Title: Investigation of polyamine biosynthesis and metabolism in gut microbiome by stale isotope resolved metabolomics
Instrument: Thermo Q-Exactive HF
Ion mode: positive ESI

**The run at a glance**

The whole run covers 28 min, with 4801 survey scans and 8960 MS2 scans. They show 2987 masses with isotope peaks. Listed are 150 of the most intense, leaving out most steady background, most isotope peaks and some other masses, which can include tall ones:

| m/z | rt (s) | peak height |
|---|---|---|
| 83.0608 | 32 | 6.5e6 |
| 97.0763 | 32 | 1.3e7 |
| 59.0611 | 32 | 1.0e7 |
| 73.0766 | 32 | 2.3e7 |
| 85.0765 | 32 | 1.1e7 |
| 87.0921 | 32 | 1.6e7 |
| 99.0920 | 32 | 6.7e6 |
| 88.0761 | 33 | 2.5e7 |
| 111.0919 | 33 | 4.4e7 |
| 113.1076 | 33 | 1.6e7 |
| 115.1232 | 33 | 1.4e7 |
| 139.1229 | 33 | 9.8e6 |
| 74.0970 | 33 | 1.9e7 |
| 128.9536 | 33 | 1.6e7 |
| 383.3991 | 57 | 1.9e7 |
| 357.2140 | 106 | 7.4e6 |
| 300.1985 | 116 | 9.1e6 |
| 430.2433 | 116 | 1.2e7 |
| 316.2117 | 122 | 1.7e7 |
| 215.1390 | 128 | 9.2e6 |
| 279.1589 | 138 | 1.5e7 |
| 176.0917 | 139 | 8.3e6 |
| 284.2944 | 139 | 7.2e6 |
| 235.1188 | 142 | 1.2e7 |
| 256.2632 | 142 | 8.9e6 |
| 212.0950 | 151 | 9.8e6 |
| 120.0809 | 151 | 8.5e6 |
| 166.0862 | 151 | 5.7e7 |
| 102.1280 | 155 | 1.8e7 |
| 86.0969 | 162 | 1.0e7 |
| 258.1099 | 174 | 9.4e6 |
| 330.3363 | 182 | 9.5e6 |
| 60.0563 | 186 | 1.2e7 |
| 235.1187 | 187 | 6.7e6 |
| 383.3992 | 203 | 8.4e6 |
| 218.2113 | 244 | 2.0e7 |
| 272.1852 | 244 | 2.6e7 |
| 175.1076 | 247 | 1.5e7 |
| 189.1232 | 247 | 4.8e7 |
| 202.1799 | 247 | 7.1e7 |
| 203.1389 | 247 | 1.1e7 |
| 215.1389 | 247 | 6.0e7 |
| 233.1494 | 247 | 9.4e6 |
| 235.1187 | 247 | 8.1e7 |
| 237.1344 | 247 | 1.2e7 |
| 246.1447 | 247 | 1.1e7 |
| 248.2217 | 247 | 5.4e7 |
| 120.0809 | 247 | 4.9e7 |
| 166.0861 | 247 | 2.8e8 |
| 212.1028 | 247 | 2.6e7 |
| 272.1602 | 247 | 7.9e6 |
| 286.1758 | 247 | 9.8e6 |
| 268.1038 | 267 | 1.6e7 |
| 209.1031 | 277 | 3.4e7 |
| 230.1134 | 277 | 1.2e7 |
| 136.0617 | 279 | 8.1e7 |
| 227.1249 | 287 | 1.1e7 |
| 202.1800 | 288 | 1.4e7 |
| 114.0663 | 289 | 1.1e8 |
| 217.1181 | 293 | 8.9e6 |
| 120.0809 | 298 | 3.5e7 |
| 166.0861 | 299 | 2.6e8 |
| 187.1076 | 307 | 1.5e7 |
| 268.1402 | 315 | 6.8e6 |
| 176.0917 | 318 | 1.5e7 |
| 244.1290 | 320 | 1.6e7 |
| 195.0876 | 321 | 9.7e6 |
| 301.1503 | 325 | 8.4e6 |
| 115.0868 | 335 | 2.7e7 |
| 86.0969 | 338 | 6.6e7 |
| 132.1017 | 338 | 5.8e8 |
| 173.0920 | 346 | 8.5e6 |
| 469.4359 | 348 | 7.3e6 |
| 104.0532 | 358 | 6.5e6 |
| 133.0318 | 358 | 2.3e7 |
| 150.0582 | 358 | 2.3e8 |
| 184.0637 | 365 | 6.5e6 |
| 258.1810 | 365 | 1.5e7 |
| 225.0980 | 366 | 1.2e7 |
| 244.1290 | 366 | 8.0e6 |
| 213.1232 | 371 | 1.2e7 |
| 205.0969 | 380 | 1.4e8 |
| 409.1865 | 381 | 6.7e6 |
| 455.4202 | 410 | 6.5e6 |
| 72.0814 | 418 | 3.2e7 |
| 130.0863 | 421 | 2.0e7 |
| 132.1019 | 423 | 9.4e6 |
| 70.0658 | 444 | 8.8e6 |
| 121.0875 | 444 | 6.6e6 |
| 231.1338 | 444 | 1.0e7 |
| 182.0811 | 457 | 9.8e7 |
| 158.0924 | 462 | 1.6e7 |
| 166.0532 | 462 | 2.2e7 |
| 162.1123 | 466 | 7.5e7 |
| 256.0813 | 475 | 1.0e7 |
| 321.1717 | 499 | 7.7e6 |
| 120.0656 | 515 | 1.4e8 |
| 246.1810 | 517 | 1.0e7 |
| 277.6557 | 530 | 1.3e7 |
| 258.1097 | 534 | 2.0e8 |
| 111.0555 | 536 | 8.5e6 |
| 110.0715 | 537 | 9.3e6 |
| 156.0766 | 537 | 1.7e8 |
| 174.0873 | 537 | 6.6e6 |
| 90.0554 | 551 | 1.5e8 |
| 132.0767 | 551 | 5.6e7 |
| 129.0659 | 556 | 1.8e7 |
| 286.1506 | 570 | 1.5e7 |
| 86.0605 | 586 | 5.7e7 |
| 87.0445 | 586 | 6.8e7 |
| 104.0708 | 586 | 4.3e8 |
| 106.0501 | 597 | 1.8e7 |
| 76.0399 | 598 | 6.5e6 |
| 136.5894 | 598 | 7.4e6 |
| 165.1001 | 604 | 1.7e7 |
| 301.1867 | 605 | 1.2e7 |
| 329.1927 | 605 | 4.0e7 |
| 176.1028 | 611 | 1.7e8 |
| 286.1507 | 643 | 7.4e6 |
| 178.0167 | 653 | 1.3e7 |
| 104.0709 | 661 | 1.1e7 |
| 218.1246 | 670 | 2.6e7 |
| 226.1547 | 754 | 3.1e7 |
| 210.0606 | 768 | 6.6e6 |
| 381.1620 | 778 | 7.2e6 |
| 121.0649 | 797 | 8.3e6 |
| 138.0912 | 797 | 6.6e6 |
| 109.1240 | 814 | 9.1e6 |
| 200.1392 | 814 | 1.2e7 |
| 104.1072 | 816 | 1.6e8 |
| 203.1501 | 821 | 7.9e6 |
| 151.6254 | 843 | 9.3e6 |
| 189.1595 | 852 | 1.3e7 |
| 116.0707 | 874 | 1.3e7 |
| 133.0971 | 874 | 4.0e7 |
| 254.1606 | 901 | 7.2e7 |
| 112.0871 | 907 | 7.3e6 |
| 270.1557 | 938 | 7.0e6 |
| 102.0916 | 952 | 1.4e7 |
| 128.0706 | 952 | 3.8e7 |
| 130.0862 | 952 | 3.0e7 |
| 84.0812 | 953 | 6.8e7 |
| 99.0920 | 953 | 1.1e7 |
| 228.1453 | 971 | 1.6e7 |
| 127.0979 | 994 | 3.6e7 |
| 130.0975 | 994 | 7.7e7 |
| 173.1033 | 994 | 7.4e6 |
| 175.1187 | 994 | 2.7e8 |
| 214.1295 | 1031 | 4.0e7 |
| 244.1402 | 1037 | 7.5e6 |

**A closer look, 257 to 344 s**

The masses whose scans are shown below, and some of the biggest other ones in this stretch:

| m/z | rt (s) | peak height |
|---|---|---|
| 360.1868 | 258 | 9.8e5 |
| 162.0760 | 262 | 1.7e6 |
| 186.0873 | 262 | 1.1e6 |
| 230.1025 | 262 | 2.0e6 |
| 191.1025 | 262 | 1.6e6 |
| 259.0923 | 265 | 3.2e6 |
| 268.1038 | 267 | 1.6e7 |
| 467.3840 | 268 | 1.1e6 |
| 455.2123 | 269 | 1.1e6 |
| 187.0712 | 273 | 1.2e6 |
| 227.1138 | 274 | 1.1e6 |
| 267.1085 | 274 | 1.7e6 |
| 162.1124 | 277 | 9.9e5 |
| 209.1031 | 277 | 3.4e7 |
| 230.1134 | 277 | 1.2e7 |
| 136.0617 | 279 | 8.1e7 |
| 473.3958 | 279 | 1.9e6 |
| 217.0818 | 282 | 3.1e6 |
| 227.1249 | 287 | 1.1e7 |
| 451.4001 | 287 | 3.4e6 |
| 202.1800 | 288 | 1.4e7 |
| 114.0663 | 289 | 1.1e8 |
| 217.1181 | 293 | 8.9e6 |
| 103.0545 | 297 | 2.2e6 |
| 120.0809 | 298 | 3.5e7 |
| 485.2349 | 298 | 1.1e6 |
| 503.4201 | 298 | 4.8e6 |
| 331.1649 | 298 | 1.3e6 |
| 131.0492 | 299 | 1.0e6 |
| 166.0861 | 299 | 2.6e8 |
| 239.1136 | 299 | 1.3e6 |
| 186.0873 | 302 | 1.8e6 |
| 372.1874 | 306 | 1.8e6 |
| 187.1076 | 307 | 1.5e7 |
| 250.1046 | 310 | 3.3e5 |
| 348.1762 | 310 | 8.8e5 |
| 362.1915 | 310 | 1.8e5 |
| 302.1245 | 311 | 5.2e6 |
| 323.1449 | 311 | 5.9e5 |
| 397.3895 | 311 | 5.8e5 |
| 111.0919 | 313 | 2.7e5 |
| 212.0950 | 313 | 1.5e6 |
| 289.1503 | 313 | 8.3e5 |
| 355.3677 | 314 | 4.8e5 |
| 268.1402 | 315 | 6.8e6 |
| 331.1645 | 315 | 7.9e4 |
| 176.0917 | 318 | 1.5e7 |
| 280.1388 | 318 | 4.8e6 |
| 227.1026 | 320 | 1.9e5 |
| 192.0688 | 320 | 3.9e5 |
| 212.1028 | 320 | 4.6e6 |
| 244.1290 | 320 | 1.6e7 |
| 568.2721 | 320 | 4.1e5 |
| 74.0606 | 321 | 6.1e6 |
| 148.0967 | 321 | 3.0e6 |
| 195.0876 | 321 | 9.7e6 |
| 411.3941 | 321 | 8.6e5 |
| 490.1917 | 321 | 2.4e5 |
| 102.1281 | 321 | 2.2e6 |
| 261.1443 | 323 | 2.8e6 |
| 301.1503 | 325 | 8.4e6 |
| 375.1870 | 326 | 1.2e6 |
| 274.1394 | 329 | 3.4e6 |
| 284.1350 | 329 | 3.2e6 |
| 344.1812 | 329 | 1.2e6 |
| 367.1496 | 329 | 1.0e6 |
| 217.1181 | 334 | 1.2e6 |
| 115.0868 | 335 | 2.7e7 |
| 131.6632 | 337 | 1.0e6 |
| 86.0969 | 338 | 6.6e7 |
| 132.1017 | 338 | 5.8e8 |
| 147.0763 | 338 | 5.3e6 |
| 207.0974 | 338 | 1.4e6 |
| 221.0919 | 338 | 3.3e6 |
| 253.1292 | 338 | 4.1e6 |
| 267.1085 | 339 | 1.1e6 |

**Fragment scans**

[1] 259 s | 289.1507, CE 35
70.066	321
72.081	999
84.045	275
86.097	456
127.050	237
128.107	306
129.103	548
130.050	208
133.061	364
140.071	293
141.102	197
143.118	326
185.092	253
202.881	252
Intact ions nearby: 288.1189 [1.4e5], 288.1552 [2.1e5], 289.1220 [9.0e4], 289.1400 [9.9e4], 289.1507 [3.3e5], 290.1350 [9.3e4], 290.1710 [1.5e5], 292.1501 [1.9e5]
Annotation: Ion C11H21N4O5+, likely [M+H]+ of C11H20N4O5; structure open.
Peaks:
- 185.092 C8H13N2O3+
- 143.118 C7H15N2O+
- 141.102 C7H13N2O+
- 140.071 C7H10NO2+
- 133.061 C4H9N2O3+
- 130.050 C5H8NO3+
- 129.103 C6H13N2O+
- 128.107 C7H14NO+
- 127.050 C5H7N2O2+
- 86.097 C5H12N+
- 84.045 C4H6NO+
- 72.081 C4H10N+
- 70.066 C4H8N+

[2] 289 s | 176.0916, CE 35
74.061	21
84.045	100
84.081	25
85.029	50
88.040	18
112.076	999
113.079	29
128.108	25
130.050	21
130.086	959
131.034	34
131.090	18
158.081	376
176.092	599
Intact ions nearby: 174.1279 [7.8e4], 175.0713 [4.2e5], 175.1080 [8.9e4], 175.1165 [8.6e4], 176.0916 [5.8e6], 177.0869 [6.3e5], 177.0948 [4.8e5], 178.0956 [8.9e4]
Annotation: C7H13NO4, [M+H]+, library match (level 2). SMILES C(CC(=O)O)C(NCC)C(=O)O.
Peaks:
- 176.092 C7H14NO4+ precursor
- 158.081 C7H12NO3+ (loss of H2O)
- 131.034 C5H7O4+ (loss of C2H7N)
- 130.086 C6H12NO2+ (loss of CH2O2)
- 130.050 C5H8NO3+ (loss of C2H6O)
- 112.076 C6H10NO+ (loss of CH2O2 + H2O)
- 85.029 C4H5O2+ (loss of C3H9NO2)
- 84.081 C5H10N+ (loss of C2H4O4)
- 84.045 C4H6NO+ (loss of C3H8O3)

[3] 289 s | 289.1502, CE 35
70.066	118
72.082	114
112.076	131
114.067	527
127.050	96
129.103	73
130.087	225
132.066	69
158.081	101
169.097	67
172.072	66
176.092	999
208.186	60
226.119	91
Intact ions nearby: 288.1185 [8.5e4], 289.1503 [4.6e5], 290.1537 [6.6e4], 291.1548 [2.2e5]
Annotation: Ion C11H21N4O5+, likely [M+H]+ of C11H20N4O5; structure open.
Peaks:
- 226.119 C10H16N3O3+ (loss of CH5NO2)
- 176.092 C7H14NO4+
- 172.072 C6H10N3O3+
- 169.097 C8H13N2O2+
- 158.081 C7H12NO3+
- 132.066 C5H10NO3+
- 130.087 C6H12NO2+
- 129.103 C6H13N2O+
- 127.050 C5H7N2O2+
- 114.067 C4H8N3O+
- 112.076 C6H10NO+
- 72.082 C4H10N+
- 70.066 C4H8N+

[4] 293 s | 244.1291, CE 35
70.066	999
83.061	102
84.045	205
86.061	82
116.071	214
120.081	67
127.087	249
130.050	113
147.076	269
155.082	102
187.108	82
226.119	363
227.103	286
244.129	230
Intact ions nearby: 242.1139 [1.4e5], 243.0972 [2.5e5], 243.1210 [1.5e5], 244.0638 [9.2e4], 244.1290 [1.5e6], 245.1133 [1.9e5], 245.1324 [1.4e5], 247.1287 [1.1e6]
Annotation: Composition C10H18N3O4+; not identified further.
Peaks:
- 244.129 C10H18N3O4+ precursor
- 227.103 C10H15N2O4+ (loss of NH3)
- 226.119 C10H16N3O3+ (loss of H2O)
- 187.108 C8H15N2O3+ (loss of C2H3NO)
- 155.082 C7H11N2O2+ (loss of C3H7NO2)
- 147.076 C5H11N2O3+ (loss of C5H7NO)
- 130.050 C5H8NO3+
- 127.087 C6H11N2O+
- 120.081 C8H10N+
- 116.071 C5H10NO2+
- 86.061 C4H8NO+
- 84.045 C4H6NO+
- 83.061 C4H7N2+
- 70.066 C4H8N+

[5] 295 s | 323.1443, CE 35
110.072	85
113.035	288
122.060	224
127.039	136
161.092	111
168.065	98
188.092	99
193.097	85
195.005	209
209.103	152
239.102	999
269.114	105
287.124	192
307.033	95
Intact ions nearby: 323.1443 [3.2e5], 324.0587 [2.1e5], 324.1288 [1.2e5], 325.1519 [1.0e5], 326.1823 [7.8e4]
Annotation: Ion C12H23N2O8+, likely [M+H]+ of C12H22N2O8; structure open.
Peaks:
- 287.124 C12H19N2O6+ (loss of 2 H2O)
- 269.114 C12H17N2O5+ (loss of 3 H2O)
- 239.102 C11H15N2O4+
- 209.103 C8H17O6+
- 193.097 C10H13N2O2+
- 188.092 C8H14NO4+
- 168.065 C8H10NO3+
- 161.092 C6H13N2O3+
- 127.039 C6H7O3+
- 122.060 C7H8NO+
- 113.035 C4H5N2O2+

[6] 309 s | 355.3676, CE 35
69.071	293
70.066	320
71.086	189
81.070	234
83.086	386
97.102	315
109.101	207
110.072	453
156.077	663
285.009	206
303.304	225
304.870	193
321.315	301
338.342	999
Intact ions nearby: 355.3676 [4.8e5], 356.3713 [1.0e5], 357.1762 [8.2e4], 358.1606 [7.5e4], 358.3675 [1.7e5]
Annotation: Best ion formula, uncertain: C22H47N2O+.
Peaks:
- 338.342 C22H44NO+ (loss of NH3)
- 109.101 C8H13+
- 97.102 C7H13+
- 83.086 C6H11+
- 81.070 C6H9+
- 71.086 C5H11+
- 70.066 C4H8N+
- 69.071 C5H9+

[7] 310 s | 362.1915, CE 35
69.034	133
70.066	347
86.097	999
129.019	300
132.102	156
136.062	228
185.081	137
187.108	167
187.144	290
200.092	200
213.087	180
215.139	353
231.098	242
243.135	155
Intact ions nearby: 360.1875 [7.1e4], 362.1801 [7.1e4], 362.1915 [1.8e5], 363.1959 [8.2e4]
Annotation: Low-mass fragments fit 136.062 C5H6N5+, 132.102 C6H14NO2+, 129.019 C5H5O4+, 86.097 C5H12N+, 70.066 C4H8N+. Commonly read as 136.062 (protonated adenine), 86.097 (leucine or isoleucine immonium), 70.066 (proline immonium), though other structures fit.

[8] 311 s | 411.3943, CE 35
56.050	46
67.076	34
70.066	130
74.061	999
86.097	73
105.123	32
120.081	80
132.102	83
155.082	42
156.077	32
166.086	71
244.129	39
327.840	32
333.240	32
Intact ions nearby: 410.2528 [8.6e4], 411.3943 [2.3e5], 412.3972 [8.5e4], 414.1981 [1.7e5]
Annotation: Candidate ion formulas, none certain: C25H51N2O2+ 0.84. If right, neutral C25H50N2O2, [M+H]+. Assuming C25H51N2O2+: assigned ions: 132.102 C6H14NO2+, 120.081 C8H10N+, 86.097 C5H12N+, 74.061 C3H8NO+, 70.066 C4H8N+, 56.050 C3H6N+.

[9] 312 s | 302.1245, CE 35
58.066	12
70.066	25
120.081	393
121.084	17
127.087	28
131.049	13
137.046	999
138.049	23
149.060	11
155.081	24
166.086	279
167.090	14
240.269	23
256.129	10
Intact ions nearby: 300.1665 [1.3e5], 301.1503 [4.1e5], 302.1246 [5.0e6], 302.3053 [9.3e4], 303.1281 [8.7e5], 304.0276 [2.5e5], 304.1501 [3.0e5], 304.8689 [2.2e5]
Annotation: Level 4: C14H15N5O3 | [M+H]+.
Peaks:
- 166.086 C9H12NO2+
- 137.046 C5H5N4O+
- 120.081 C8H10N+

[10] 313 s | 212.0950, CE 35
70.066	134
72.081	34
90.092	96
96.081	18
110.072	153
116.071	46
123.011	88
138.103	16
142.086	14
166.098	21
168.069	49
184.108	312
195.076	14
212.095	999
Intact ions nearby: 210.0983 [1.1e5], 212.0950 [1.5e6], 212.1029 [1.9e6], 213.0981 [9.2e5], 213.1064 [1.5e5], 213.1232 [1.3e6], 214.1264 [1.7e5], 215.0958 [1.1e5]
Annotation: Low-mass fragments fit 138.103 C7H12N3+, 110.072 C5H8N3+, 96.081 C6H10N+, 90.092 C4H12NO+, 72.081 C4H10N+, 70.066 C4H8N+. Commonly read as 110.072 (histidine immonium), 70.066 (proline immonium), though other structures fit. The spectrum may be mixed.

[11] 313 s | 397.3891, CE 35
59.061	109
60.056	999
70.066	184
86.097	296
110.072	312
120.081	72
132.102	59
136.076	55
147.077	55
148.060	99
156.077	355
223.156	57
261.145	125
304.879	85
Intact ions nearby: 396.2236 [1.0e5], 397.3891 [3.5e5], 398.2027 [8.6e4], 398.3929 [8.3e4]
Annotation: Low-mass fragments fit 156.077 C6H10N3O2+, 147.077 C5H11N2O3+, 136.076 C8H10NO+, 132.102 C6H14NO2+, 120.081 C8H10N+, 110.072 C5H8N3+, 86.097 C5H12N+. Commonly read as 110.072 (histidine immonium), 86.097 (leucine or isoleucine immonium), though other structures fit.

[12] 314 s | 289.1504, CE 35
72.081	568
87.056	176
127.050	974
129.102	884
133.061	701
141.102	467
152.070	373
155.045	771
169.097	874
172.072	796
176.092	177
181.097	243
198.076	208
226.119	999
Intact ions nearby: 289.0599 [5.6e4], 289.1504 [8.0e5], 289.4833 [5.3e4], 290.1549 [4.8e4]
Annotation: Ion C11H21N4O5+, likely [M+H]+ of C11H20N4O5; structure open.
Chance of each structure for C11H20N4O5 [M+H]+:
- 49% Gly-Asn-Val, CC(C)C(NC(=O)C(CC(N)=O)NC(=O)CN)C(=O)O
- 51% none of these
Peaks:
- 226.119 C10H16N3O3+ (loss of CH5NO2)
- 198.076 C9H12NO4+ (loss of C2H9N3O)
- 181.097 C9H13N2O2+
- 176.092 C7H14NO4+
- 172.072 C6H10N3O3+
- 169.097 C8H13N2O2+
- 155.045 C6H7N2O3+
- 152.070 C8H10NO2+
- 141.102 C7H13N2O+
- 133.061 C4H9N2O3+
- 129.102 C6H13N2O+
- 127.050 C5H7N2O2+
- 87.056 C3H7N2O+
- 72.081 C4H10N+

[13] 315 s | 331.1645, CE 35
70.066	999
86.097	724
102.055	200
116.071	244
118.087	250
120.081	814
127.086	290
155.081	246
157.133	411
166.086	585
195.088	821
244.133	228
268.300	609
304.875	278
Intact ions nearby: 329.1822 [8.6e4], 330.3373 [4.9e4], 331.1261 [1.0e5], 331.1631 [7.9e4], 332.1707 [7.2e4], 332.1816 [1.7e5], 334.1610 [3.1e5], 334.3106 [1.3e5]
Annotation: Possibly a dimer of the ion at 166.086. Low-mass fragments fit 120.081 C8H10N+, 118.087 C5H12NO2+, 116.071 C5H10NO2+, 102.055 C4H8NO2+, 86.097 C5H12N+, 70.066 C4H8N+. Commonly read as 120.081 (phenylalanine immonium), 86.097 (leucine or isoleucine immonium), 70.066 (proline immonium), though other structures fit. The spectrum may be mixed.

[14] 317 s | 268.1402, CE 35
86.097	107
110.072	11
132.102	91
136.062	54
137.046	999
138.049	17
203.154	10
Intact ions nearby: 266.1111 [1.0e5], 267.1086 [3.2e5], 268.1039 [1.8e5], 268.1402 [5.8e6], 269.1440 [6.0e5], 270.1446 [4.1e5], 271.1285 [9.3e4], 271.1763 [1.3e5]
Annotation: Ion C11H18N5O3+, likely [M+H]+ of C11H17N5O3; structure open. Class: Carboxylic acids and derivatives.
Peaks:
- 137.046 C5H5N4O+
- 136.062 C5H6N5+
- 132.102 C6H14NO2+
- 86.097 C5H12N+

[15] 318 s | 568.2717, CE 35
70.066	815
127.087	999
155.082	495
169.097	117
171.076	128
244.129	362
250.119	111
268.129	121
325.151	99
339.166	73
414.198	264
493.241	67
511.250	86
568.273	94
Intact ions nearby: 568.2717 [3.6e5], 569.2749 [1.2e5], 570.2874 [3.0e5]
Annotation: Ion C24H38N7O9+, likely [M+H]+ of C24H37N7O9; structure open. Class: Polypeptides.
Peaks:
- 568.273 C24H38N7O9+ precursor
- 493.241 C22H33N6O7+ (loss of C2H5NO2)
- 414.198 C17H28N5O7+
- 268.129 C12H18N3O4+
- 250.119 C12H16N3O3+
- 244.129 C10H18N3O4+
- 171.076 C7H11N2O3+
- 169.097 C8H13N2O2+
- 155.082 C7H11N2O2+
- 127.087 C6H11N2O+
- 70.066 C4H8N+

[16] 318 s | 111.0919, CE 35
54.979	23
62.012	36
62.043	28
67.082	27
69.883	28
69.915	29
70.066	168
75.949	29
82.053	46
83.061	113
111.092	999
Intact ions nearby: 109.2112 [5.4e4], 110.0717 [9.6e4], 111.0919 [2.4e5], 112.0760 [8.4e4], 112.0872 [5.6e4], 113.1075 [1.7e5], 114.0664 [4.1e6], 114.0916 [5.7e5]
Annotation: Best ion formula, uncertain: C6H11N2+. A better scan would help confirm this.
Chance of each structure for C6H11N2 [M]+:
- 33% 1-Ethyl-3-methylimidazolium, CCn1cc[n+](C)c1
- 67% none of these
Peaks:
- 111.092 C6H11N2+ precursor
- 83.061 C4H7N2+ (loss of C2H4)
- 70.066 C4H8N+ (loss of C2H3N)

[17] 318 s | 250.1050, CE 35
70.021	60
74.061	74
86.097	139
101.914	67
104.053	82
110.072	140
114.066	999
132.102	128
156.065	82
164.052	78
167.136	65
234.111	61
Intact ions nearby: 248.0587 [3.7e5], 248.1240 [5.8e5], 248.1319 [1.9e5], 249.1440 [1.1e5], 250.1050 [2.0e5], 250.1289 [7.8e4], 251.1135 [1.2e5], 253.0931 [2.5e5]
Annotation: Low-mass fragments fit 156.065 C7H10NO3+, 132.102 C6H14NO2+, 114.066 C4H8N3O+, 110.072 C5H8N3+, 86.097 C5H12N+.

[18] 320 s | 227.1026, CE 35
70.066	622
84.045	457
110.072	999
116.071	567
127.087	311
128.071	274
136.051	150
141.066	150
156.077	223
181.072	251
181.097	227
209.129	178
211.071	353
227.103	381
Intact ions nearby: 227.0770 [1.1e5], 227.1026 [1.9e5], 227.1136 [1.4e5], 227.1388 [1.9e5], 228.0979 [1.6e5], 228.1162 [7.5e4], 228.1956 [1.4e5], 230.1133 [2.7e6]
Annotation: Composition C10H15N2O4+; not identified further. The spectrum may be mixed.
Peaks:
- 227.103 C10H15N2O4+ precursor
- 211.071 C9H11N2O4+ (loss of CH4)
- 181.097 C9H13N2O2+ (loss of CH2O2)
- 141.066 C6H9N2O2+ (loss of C4H6O2)
- 128.071 C6H10NO2+ (loss of C4H5NO2)
- 127.087 C6H11N2O+
- 116.071 C5H10NO2+
- 84.045 C4H6NO+
- 70.066 C4H8N+

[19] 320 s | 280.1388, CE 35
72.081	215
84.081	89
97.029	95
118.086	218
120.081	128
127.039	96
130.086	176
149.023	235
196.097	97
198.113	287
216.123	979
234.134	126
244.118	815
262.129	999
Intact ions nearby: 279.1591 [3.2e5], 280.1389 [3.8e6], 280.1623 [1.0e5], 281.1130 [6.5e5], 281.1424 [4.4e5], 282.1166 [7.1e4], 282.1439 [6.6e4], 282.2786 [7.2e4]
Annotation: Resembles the [M+H]+ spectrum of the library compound (CC(C)(C)C(N)C(=O)OCC(=O)C(O)C(O)C(O)CO, m/z 294.1547); the precursor differs by -CH2. (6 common, 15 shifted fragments) Likely C11H21NO7, observed as [M+H]+. The formula is firmer than the structure.
Peaks:
- 262.129 C11H20NO6+ (loss of H2O)
- 244.118 C11H18NO5+ (loss of 2 H2O)
- 234.134 C10H20NO5+ (loss of CH2O2)
- 216.123 C10H18NO4+ (loss of CH2O2 + H2O)
- 198.113 C10H16NO3+
- 196.097 C10H14NO3+
- 130.086 C6H12NO2+
- 118.086 C5H12NO2+
- 97.029 C5H5O2+
- 84.081 C5H10N+
- 72.081 C4H10N+

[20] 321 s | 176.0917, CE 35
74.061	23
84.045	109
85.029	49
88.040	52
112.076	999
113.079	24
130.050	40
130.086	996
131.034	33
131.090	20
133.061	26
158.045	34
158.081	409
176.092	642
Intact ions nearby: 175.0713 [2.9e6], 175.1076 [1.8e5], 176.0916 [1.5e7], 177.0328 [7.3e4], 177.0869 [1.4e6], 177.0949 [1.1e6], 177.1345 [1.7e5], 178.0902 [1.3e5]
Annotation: Level 2: C7H13NO4 | [M+H]+ | CCNC(CCC(=O)O)C(=O)O.
Peaks:
- 176.092 C7H14NO4+ precursor
- 158.081 C7H12NO3+ (loss of H2O)
- 131.034 C5H7O4+ (loss of C2H7N)
- 130.086 C6H12NO2+ (loss of CH2O2)
- 130.050 C5H8NO3+ (loss of C2H6O)
- 112.076 C6H10NO+ (loss of CH2O2 + H2O)
- 85.029 C4H5O2+ (loss of C3H9NO2)
- 84.045 C4H6NO+ (loss of C3H8O3)

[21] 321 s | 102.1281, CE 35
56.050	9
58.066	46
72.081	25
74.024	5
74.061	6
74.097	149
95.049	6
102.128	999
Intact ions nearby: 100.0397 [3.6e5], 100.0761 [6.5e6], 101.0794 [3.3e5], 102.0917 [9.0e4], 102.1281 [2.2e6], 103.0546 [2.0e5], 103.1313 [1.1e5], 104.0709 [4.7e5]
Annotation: Tentatively Triethylamine, CCN(CC)CC (C6H15N, [M+H]+).
Chance of each structure for C6H15N [M+H]+:
- 55% Triethylamine, CCN(CC)CC
- 45% none of these
Peaks:
- 102.128 C6H16N+ precursor
- 74.097 C4H12N+ (loss of C2H4)
- 72.081 C4H10N+ (loss of C2H6)
- 58.066 C3H8N+ (loss of C3H8)

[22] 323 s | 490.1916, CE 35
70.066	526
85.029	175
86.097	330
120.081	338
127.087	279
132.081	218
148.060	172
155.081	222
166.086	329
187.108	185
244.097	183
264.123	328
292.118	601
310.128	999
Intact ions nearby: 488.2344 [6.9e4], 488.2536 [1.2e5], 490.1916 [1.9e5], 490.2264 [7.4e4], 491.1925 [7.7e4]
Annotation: Ion C21H32NO12+, likely [M+H]+ of C21H31NO12; structure open.
Chance of each structure for C21H31NO12 [M+H]+:
- 19% O=C(O)C(Cc1ccccc1)NCC1(O)OCC(O)C(OC2OC(CO)C(O)C(O)C2O)C1O
- 5% O=C(O)C(Cc1ccccc1)NCC1(O)OC(CO)C(OC2OC(CO)C(O)C(O)C2O)C1O (in silico)
- 76% none of these
Peaks:
- 292.118 C15H18NO5+
- 264.123 C14H18NO4+
- 244.097 C14H14NO3+
- 166.086 C9H12NO2+
- 148.060 C5H10NO4+
- 132.081 C9H10N+
- 120.081 C8H10N+
- 86.097 C5H12N+
- 85.029 C4H5O2+
- 70.066 C4H8N+

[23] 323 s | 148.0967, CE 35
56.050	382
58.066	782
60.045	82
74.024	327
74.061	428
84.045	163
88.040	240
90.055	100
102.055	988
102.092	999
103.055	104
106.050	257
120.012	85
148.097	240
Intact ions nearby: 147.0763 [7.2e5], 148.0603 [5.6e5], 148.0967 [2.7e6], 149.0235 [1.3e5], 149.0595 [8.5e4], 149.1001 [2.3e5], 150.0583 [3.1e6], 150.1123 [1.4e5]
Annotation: Composition C6H14NO3+; not identified further. Class: Carboxylic acids and derivatives.
Peaks:
- 148.097 C6H14NO3+ precursor
- 106.050 C3H8NO3+ (loss of C3H6)
- 102.092 C5H12NO+ (loss of CH2O2)
- 102.055 C4H8NO2+ (loss of C2H6O)
- 90.055 C3H8NO2+ (loss of C3H6O)
- 88.040 C3H6NO2+ (loss of C3H8O)
- 84.045 C4H6NO+
- 74.061 C3H8NO+ (loss of C3H6O2)
- 74.024 C2H4NO2+ (loss of C4H10O)
- 60.045 C2H6NO+ (loss of C4H8O2)
- 58.066 C3H8N+ (loss of C3H6O3)
- 56.050 C3H6N+ (loss of C3H8O3)

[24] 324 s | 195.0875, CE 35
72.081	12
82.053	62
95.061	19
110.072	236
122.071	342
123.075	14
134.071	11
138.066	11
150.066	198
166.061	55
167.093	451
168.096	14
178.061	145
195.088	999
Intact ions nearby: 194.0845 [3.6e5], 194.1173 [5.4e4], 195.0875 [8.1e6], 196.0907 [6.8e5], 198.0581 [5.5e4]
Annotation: Composition C8H11N4O2+; not identified further. Class: Carboxylic acids and derivatives.
Peaks:
- 195.088 C8H11N4O2+ precursor
- 178.061 C8H8N3O2+ (loss of NH3)
- 167.093 C7H11N4O+ (loss of CO)
- 166.061 C7H8N3O2+ (loss of CH3N)
- 150.066 C7H8N3O+ (loss of CH3NO)
- 122.071 C6H8N3+ (loss of C2H3NO2)
- 110.072 C5H8N3+ (loss of C3H3NO2)
- 95.061 C5H7N2+

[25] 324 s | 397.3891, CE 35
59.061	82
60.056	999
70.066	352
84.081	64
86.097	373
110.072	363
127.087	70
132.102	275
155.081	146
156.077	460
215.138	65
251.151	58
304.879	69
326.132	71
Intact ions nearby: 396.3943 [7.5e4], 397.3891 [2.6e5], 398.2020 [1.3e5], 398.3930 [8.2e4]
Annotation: Low-mass fragments fit 156.077 C6H10N3O2+, 155.081 C7H11N2O2+, 132.102 C6H14NO2+, 127.087 C6H11N2O+, 110.072 C5H8N3+, 86.097 C5H12N+, 84.081 C5H10N+, 70.066 C4H8N+. Commonly read as 110.072 (histidine immonium), 86.097 (leucine or isoleucine immonium), 70.066 (proline immonium), though other structures fit.

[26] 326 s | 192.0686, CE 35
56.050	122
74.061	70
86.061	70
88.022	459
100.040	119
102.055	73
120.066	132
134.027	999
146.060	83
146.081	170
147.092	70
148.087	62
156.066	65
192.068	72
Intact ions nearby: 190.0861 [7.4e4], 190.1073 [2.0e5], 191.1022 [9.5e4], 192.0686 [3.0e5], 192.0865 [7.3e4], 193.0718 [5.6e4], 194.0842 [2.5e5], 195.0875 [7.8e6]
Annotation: Ion C7H14NO3S+, likely [M+H]+ of C7H13NO3S; structure open.
Peaks:
- 192.068 C7H14NO3S+ precursor
- 156.066 C7H10NO3+
- 146.081 C6H12NO3+ (loss of CH2S)
- 134.027 C4H8NO2S+ (loss of C3H6O)
- 120.066 C4H10NO3+ (loss of C3H4S)
- 102.055 C4H8NO2+ (loss of C3H6OS)
- 100.040 C4H6NO2+ (loss of C3H8OS)
- 88.022 C3H6NS+
- 86.061 C4H8NO+
- 74.061 C3H8NO+
- 56.050 C3H6N+

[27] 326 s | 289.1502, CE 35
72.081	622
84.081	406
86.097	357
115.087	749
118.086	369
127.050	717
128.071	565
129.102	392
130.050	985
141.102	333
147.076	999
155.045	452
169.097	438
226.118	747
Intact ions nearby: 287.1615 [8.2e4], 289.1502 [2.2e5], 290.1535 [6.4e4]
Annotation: Best ion formula, uncertain: C11H21N4O5+.
Chance of each structure for C11H20N4O5 [M+H]+:
- 31% Ala-Ala-Gln, CC(N)C(=O)NC(C)C(=O)NC(CCC(N)=O)C(=O)O
- 8% Gly-Asn-Val, CC(C)C(NC(=O)C(CC(N)=O)NC(=O)CN)C(=O)O
- 61% none of these
Peaks:
- 226.118 C10H16N3O3+ (loss of CH5NO2)
- 169.097 C8H13N2O2+
- 155.045 C6H7N2O3+
- 147.076 C5H11N2O3+
- 141.102 C7H13N2O+
- 130.050 C5H8NO3+
- 129.102 C6H13N2O+
- 128.071 C6H10NO2+
- 127.050 C5H7N2O2+
- 118.086 C5H12NO2+
- 115.087 C5H11N2O+
- 86.097 C5H12N+
- 84.081 C5H10N+
- 72.081 C4H10N+

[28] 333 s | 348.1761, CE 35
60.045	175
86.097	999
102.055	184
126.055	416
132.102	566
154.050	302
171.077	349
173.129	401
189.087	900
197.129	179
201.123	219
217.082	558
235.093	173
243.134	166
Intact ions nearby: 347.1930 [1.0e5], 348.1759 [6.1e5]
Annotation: Ion C14H26N3O7+, likely [M+H]+ of C14H25N3O7; structure open.
Peaks:
- 243.134 C11H19N2O4+
- 235.093 C8H15N2O6+
- 217.082 C8H13N2O5+
- 201.123 C9H17N2O3+
- 197.129 C10H17N2O2+
- 189.087 C7H13N2O4+
- 173.129 C8H17N2O2+
- 171.077 C7H11N2O3+
- 154.050 C7H8NO3+
- 132.102 C6H14NO2+
- 126.055 C6H8NO2+
- 102.055 C4H8NO2+
- 86.097 C5H12N+
- 60.045 C2H6NO+

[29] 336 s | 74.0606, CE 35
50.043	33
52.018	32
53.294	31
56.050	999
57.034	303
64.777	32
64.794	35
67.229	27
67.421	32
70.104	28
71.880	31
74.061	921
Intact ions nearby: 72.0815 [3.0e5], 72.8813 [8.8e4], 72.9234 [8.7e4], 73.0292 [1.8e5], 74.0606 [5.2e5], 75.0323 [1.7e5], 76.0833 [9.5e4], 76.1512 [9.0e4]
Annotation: Best ion formula, uncertain: C3H8NO+.
Chance of each structure for C3H7NO [M+H]+:
- 7% N-Methylacetamide, CNC(C)=O
- 6% 1-methylaziridin-2-ol, CN1CC1O
- 5% 3-methylaziridin-2-ol, CC1NC1O
- 4% Aminoacetone, CC(=O)CN
- 3% Acetone oxime, CC(C)=NO
- 75% none of these
Peaks:
- 74.061 C3H8NO+ precursor
- 57.034 C3H5O+ (loss of NH3)
- 56.050 C3H6N+ (loss of H2O)

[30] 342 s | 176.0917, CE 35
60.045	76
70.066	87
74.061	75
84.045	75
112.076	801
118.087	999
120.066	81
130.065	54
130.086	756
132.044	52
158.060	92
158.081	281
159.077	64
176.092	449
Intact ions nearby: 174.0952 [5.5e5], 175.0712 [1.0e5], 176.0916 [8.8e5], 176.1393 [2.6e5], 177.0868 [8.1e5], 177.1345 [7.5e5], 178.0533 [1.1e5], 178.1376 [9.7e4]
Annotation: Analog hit: Aminoadipate | NC(CCCC(=O)O)C(=O)O | [M+H]+ | delta +14.0157 | +CH2. 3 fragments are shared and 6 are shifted. So [M+H]+ of C7H13NO4. The formula is firmer than the structure.
Peaks:
- 176.092 C7H14NO4+ precursor
- 158.081 C7H12NO3+ (loss of H2O)
- 130.086 C6H12NO2+ (loss of CH2O2)
- 118.087 C5H12NO2+ (loss of C2H2O2)
- 112.076 C6H10NO+ (loss of CH2O2 + H2O)
- 70.066 C4H8N+

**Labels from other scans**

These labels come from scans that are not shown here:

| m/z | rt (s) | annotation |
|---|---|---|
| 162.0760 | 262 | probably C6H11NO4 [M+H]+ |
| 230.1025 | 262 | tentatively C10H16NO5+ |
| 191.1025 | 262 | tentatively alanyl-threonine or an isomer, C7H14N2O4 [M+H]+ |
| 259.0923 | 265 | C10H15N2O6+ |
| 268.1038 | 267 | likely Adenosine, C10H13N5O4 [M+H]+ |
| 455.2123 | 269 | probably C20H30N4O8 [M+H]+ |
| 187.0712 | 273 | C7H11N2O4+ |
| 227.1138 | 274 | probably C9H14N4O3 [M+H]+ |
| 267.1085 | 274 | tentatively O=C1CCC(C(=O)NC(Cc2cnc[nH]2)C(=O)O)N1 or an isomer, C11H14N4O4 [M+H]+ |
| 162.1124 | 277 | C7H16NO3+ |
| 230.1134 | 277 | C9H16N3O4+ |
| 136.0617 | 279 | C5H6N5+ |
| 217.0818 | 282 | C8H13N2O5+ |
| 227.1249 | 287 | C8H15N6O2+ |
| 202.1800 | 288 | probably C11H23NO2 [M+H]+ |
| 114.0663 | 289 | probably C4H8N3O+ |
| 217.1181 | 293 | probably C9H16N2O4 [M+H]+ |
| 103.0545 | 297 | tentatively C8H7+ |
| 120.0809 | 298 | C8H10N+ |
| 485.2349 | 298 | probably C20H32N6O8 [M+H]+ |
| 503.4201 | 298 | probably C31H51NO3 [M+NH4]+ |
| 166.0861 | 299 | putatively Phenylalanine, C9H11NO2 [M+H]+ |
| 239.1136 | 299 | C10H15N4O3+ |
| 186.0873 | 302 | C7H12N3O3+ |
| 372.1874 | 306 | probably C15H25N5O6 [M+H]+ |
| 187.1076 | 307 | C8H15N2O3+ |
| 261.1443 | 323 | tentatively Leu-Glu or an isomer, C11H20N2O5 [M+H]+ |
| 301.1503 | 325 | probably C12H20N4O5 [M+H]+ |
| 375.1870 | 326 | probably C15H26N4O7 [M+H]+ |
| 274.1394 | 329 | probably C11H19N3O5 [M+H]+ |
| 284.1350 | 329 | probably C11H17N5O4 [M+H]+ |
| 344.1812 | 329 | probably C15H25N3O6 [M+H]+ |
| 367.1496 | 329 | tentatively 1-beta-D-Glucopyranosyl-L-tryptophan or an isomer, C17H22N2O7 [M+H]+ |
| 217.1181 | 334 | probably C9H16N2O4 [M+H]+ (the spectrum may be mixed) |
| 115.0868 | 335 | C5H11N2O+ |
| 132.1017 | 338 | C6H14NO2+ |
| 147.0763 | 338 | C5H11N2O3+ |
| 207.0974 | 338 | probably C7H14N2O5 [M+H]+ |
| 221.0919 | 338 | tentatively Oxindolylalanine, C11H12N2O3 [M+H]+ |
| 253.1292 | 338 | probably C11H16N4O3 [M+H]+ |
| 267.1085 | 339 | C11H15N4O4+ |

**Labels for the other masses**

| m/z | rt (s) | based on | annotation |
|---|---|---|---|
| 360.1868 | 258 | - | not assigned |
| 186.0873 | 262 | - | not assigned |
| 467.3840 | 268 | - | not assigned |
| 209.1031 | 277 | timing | probably [M+H-H2O]+ of the molecule that gives 227.1138 (C9H14N4O3) |
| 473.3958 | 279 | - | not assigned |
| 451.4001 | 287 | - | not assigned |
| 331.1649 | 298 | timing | probably [2M+H]+ of the molecule that gives 166.0861 (putatively Phenylalanine) |
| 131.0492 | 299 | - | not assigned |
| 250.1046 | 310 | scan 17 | not assigned |
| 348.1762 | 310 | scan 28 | probably C14H25N3O7 [M+H]+ |
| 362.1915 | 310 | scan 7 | not assigned |
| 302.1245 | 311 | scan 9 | probably C14H15N5O3 [M+H]+ |
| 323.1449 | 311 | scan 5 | probably C12H22N2O8 [M+H]+ |
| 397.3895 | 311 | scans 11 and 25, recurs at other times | not assigned (perhaps background, or a peak's tail) |
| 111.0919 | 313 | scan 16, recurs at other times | tentatively C6H11N2+ (perhaps background, or a peak's tail) |
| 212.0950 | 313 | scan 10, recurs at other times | not assigned (perhaps background, or a peak's tail) |
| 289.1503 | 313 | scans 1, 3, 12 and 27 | probably C11H20N4O5 [M+H]+ |
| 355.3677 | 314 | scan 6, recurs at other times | tentatively C22H47N2O+ (perhaps background, or a peak's tail) |
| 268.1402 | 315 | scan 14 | probably C11H17N5O3 [M+H]+ |
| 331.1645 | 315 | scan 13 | not assigned |
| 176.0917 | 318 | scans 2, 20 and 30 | putatively CCNC(CCC(=O)O)C(=O)O, C7H13NO4 [M+H]+ |
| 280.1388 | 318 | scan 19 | probably C11H21NO7 [M+H]+ |
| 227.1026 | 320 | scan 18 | C10H15N2O4+ (the spectrum may be mixed) |
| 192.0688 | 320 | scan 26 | probably C7H13NO3S [M+H]+ |
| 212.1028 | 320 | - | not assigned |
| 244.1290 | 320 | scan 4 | C10H18N3O4+ |
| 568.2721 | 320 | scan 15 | probably C24H37N7O9 [M+H]+ |
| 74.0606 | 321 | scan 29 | tentatively C3H8NO+ |
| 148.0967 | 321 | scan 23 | C6H14NO3+ |
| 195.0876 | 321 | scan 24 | C8H11N4O2+ |
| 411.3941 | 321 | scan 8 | not assigned |
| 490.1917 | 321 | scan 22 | probably C21H31NO12 [M+H]+ |
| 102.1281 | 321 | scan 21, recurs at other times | tentatively Triethylamine, C6H15N [M+H]+, usually a lab contaminant (perhaps background, or a peak's tail) |
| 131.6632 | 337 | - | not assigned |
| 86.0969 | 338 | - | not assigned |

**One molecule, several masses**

- At 274 s, 2 masses probably come from one molecule, C9H14N4O3: 227.1138 [M+H]+ and 209.1031 [M+H-H2O]+.
- At 299 s, 2 masses probably come from one molecule, putatively Phenylalanine (C9H11NO2): 166.0861 [M+H]+ and 331.1649 [2M+H]+.